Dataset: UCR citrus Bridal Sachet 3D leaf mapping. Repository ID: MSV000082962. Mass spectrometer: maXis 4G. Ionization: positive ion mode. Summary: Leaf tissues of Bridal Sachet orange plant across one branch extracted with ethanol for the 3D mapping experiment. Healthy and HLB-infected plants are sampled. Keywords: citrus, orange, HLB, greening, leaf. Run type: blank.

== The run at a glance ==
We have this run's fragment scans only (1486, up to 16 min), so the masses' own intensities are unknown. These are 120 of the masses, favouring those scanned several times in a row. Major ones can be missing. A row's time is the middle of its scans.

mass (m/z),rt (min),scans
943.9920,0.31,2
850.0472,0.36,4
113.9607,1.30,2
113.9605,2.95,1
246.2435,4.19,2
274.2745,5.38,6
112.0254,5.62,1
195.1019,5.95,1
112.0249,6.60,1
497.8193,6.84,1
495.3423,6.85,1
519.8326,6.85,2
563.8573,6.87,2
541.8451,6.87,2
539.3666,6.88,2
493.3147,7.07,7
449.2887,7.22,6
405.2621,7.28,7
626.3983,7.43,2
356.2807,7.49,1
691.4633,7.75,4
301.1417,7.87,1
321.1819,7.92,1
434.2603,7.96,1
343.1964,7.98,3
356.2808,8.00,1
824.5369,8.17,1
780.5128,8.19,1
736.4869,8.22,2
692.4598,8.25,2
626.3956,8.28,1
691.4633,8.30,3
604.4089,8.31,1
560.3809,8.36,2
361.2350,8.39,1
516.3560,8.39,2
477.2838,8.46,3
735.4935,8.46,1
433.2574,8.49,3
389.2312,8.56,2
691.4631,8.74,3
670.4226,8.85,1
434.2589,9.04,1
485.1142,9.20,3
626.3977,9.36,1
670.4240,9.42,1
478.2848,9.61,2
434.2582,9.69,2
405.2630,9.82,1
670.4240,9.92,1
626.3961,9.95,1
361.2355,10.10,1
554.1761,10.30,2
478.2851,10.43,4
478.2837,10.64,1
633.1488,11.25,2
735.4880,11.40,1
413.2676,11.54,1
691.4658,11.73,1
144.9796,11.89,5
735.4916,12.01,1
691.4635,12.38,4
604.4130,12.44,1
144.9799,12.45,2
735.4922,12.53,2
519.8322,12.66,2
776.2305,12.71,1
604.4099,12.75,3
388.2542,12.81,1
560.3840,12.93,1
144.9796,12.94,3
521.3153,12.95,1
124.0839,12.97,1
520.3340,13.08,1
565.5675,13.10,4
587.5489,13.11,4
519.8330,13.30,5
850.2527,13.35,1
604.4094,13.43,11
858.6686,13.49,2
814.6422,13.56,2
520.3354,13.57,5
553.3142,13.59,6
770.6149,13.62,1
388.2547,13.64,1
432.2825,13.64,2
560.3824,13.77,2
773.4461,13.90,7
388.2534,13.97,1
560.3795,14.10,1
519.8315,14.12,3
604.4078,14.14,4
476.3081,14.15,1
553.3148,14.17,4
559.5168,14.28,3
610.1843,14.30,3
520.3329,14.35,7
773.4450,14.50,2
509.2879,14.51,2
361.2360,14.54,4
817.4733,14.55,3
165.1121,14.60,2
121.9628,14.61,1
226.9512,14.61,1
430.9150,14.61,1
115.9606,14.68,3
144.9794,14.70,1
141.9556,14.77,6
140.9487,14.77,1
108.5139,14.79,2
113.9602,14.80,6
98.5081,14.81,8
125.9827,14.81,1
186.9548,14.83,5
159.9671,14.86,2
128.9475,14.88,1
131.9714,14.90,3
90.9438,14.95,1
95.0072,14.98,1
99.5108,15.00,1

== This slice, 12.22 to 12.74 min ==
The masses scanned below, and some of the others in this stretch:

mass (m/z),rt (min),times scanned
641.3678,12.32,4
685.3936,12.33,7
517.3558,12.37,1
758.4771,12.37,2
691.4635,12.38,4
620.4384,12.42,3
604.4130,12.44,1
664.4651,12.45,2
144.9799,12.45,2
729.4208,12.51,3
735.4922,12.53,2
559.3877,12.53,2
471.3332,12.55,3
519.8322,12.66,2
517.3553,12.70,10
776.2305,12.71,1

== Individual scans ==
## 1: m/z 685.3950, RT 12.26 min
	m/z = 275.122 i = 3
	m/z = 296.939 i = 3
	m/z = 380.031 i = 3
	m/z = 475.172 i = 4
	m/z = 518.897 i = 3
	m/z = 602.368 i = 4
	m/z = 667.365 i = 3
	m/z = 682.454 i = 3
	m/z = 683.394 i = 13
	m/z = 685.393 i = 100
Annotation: Best ion formula, uncertain: C34H62KO11+. Another ion of the same compound would help confirm this.

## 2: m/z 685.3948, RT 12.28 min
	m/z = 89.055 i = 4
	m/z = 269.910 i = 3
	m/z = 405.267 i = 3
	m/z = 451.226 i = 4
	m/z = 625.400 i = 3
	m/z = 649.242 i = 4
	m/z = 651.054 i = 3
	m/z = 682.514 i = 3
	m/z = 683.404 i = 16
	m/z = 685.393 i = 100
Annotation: Best ion formula, uncertain: C34H62KO11+. Another ion of the same compound would help confirm this.

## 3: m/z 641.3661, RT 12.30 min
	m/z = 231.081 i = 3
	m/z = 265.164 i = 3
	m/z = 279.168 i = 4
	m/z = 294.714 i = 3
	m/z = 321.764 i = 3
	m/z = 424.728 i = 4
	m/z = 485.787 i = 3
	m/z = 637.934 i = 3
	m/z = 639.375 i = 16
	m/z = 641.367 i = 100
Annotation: Best ion formula, uncertain: C32H58KO10+. Another ion of the same compound would help confirm this.

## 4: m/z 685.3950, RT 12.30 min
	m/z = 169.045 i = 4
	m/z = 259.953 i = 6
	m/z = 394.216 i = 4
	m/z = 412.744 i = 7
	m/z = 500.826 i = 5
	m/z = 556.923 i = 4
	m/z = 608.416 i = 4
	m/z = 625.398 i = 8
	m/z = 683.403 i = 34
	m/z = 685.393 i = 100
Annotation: Best ion formula, uncertain: C34H62KO11+. Another ion of the same compound would help confirm this.

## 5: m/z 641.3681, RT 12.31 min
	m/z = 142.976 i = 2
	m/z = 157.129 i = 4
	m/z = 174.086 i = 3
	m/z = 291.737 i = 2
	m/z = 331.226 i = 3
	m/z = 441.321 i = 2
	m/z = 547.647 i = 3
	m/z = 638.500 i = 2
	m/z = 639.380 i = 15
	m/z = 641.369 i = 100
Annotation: The ion is C32H58KO10+. Another ion of the same compound would help confirm this.

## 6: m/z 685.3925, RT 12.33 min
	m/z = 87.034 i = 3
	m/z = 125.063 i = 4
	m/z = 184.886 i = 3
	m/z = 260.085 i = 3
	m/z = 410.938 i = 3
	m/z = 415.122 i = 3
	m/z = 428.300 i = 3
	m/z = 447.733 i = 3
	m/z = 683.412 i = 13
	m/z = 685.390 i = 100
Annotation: Best ion formula, uncertain: C34H62KO11+. Another ion of the same compound would help confirm this.

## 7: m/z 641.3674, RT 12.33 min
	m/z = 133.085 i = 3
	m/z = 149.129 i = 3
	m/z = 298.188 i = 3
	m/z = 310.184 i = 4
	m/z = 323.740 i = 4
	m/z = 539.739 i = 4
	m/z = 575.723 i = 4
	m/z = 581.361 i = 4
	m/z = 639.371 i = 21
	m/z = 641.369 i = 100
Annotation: The ion is C32H58KO10+. Another ion of the same compound would help confirm this.

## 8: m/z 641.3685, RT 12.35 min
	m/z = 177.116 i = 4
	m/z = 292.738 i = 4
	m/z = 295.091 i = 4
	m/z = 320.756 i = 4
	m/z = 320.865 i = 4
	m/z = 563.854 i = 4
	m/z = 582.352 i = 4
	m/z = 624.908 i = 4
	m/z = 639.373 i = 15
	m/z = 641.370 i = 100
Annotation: The ion is C32H58KO10+. Another ion of the same compound would help confirm this.

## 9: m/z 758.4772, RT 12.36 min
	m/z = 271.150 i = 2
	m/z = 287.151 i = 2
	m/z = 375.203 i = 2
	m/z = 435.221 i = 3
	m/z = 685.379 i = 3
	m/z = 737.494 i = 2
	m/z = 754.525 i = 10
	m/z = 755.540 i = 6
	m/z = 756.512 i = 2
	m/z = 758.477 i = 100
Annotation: The ion is C32H72NO18+. Another ion of the same compound would help confirm this.

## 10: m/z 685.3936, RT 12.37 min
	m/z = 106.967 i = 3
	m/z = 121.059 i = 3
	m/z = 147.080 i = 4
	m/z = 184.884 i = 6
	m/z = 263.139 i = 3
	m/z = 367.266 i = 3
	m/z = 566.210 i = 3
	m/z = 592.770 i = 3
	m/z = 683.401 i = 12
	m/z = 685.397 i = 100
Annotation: Best ion formula, uncertain: C34H62KO11+. Another ion of the same compound would help confirm this.

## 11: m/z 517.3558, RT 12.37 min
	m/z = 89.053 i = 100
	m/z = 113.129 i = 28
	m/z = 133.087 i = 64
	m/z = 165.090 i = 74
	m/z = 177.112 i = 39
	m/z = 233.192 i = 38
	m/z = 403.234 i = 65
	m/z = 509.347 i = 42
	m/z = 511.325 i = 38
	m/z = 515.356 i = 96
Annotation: Best ion formula, uncertain: C31H49O6+. A better scan would help confirm this. Much of the strong signal is not assigned to this ion.

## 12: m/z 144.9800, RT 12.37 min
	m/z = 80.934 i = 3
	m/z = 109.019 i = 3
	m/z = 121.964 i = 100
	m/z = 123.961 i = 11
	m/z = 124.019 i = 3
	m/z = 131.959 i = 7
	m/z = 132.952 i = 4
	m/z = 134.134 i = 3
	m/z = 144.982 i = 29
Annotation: Reads as inorganic or metal-containing ion. A better scan would help confirm this.

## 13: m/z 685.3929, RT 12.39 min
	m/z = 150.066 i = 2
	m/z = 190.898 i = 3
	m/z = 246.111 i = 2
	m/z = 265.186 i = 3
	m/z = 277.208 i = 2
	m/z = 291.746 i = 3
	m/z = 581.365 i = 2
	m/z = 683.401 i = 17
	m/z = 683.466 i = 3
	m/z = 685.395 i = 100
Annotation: Best ion formula, uncertain: C34H62KO11+. Another ion of the same compound would help confirm this.

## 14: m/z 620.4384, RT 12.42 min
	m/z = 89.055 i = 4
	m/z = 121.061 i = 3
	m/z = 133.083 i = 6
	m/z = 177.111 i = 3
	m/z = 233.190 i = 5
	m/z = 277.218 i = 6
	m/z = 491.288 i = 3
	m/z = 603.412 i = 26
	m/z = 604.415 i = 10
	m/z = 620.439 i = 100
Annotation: [M+NH4]+ of C32H58O10; best candidate, uncertain: Igepal CA, CC(C)(C)CC(C)(C)c1ccc(OCCOCCOCCOCCOCCOCCOCCOCCOCCO)cc1. Class: Benzene and substituted derivatives.
Peak formulas, by exact mass: 620.439 = C32H62NO10+ precursor; 603.412 = C32H59O10+ loss of NH3; 491.288 = C24H43O10+
Candidates for C32H58O10 [M+NH4]+, with the chance of each: Igepal CA, CC(C)(C)CC(C)(C)c1ccc(OCCOCCOCCOCCOCCOCCOCCOCCOCCO)cc1: 0.60; CCCCCCCCc1ccc(OCCOCCOCCOCCOCCOCCOCCOCCOCCO)cc1: 0.13; other: 0.27

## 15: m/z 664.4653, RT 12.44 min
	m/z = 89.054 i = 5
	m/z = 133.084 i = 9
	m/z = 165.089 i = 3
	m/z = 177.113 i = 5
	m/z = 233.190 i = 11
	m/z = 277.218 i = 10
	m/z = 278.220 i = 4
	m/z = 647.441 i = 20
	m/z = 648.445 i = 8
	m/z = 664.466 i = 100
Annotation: The ion is C34H66NO11+. Class: Benzene and substituted derivatives.

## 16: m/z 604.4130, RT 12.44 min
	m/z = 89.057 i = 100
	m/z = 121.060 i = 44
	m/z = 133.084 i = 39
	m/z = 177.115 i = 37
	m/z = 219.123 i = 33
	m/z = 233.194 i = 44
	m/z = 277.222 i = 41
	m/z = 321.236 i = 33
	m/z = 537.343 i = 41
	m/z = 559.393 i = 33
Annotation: Best ion formula, uncertain: C32H59O10+. The selected precursor is its M+1 isotope peak.

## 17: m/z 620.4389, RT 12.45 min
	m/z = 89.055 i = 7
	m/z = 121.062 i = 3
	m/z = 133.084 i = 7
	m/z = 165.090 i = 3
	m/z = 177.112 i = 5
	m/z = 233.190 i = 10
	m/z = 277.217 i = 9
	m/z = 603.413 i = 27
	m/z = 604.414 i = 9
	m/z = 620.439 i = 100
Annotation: [M+NH4]+ of C32H58O10; best candidate, uncertain: Igepal CA, CC(C)(C)CC(C)(C)c1ccc(OCCOCCOCCOCCOCCOCCOCCOCCOCCO)cc1. Class: Benzene and substituted derivatives.
Peak formulas, by exact mass: 620.439 = C32H62NO10+ precursor; 603.413 = C32H59O10+ loss of NH3
Candidates for C32H58O10 [M+NH4]+, with the chance of each: Igepal CA, CC(C)(C)CC(C)(C)c1ccc(OCCOCCOCCOCCOCCOCCOCCOCCOCCO)cc1: 0.60; CCCCCCCCc1ccc(OCCOCCOCCOCCOCCOCCOCCOCCOCCO)cc1: 0.13; other: 0.27

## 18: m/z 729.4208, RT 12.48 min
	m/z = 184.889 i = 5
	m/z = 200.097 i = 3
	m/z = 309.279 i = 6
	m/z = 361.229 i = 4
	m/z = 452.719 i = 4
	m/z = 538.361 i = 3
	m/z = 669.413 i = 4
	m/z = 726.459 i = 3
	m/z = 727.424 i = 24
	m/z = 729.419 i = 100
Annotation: The ion is C36H66KO12+. Another ion of the same compound would help confirm this.

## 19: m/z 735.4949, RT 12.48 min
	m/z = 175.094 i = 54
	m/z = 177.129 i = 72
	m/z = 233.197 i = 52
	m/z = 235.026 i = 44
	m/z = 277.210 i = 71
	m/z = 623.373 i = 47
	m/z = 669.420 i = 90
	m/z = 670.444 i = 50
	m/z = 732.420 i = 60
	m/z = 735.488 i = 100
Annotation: Best ion formula, uncertain: C38H71O13+. A better scan would help confirm this. Much of the strong signal is not assigned to this ion.

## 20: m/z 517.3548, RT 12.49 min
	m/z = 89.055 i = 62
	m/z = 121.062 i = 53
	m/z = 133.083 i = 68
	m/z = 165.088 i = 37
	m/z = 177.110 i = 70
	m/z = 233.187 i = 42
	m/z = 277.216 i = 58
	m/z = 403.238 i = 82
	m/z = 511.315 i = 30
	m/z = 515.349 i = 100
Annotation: Best ion formula, uncertain: C31H49O6+. A better scan would help confirm this. Much of the strong signal is not assigned to this ion.

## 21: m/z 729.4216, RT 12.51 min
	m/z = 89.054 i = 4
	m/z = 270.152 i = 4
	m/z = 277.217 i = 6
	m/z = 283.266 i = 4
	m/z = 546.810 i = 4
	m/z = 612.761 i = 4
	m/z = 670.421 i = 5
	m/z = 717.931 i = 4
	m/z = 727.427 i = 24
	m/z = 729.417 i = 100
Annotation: Best ion formula, uncertain: C36H66KO12+. Another ion of the same compound would help confirm this.

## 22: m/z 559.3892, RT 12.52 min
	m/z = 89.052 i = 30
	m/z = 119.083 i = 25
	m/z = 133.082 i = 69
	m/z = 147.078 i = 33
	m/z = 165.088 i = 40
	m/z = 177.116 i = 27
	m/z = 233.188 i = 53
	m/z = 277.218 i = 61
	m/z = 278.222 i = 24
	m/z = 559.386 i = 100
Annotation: Best ion formula, uncertain: C30H55O9+. A better scan would help confirm this. Much of the strong signal is not assigned to this ion.

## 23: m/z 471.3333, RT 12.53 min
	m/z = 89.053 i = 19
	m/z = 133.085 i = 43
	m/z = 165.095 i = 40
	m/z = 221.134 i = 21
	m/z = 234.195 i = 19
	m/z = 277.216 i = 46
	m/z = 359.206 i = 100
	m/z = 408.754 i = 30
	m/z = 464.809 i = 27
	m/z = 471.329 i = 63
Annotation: Best ion formula, uncertain: C26H47O7+. A better scan would help confirm this.
Peak formulas, by exact mass: 471.329 = C26H47O7+ precursor; 359.206 = C18H31O7+; 221.134 = C17H17+
Candidates for C26H46O7 [M+H]+, with the chance of each: CCCCCCCCc1ccc(OCCOCCOCCOCCOCCOCCO)cc1: 0.13; CCCCCCCCOCCOCCOCCOCCOCCOCCOc1ccccc1: 0.07; CC(C)(C)CC(C)(C)c1ccc(OCCOCCOCCOCCOCCOCCO)cc1: 0.04; CC(C)CCCCCc1ccccc1OCCOCCOCCOCCOCCOCCO: 0.03; other: 0.73

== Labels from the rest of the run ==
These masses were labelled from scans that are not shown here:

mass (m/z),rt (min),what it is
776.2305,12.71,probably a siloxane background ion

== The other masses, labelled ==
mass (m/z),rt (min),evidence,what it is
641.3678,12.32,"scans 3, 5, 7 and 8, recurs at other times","tentatively C32H58KO10+ (perhaps background, or a peak's tail)"
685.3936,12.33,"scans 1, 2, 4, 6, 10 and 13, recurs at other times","tentatively C34H62KO11+ (perhaps background, or a peak's tail)"
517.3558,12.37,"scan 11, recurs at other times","tentatively C31H49O6+ (the spectrum may be mixed) (perhaps background, or a peak's tail)"
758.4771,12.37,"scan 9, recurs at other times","probably C32H72NO18+ (perhaps background, or a peak's tail)"
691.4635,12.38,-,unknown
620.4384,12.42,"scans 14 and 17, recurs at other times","tentatively Igepal CA, C32H58O10 [M+NH4]+, usually a lab contaminant (perhaps background, or a peak's tail)"
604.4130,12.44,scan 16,perhaps an isotope peak of C32H59O10+
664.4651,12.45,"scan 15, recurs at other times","C34H66NO11+ (perhaps background, or a peak's tail)"
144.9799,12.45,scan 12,probably an inorganic or metal-containing ion
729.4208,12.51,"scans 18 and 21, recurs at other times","probably C36H66KO12+ (perhaps background, or a peak's tail)"
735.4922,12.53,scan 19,tentatively C38H71O13+ (the spectrum may be mixed)
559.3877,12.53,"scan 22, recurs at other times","tentatively C30H55O9+ (the spectrum may be mixed) (perhaps background, or a peak's tail)"
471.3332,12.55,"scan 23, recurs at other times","tentatively C26H47O7+ (perhaps background, or a peak's tail)"
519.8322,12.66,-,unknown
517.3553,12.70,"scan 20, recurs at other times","tentatively C31H49O6+ (the spectrum may be mixed) (perhaps background, or a peak's tail)"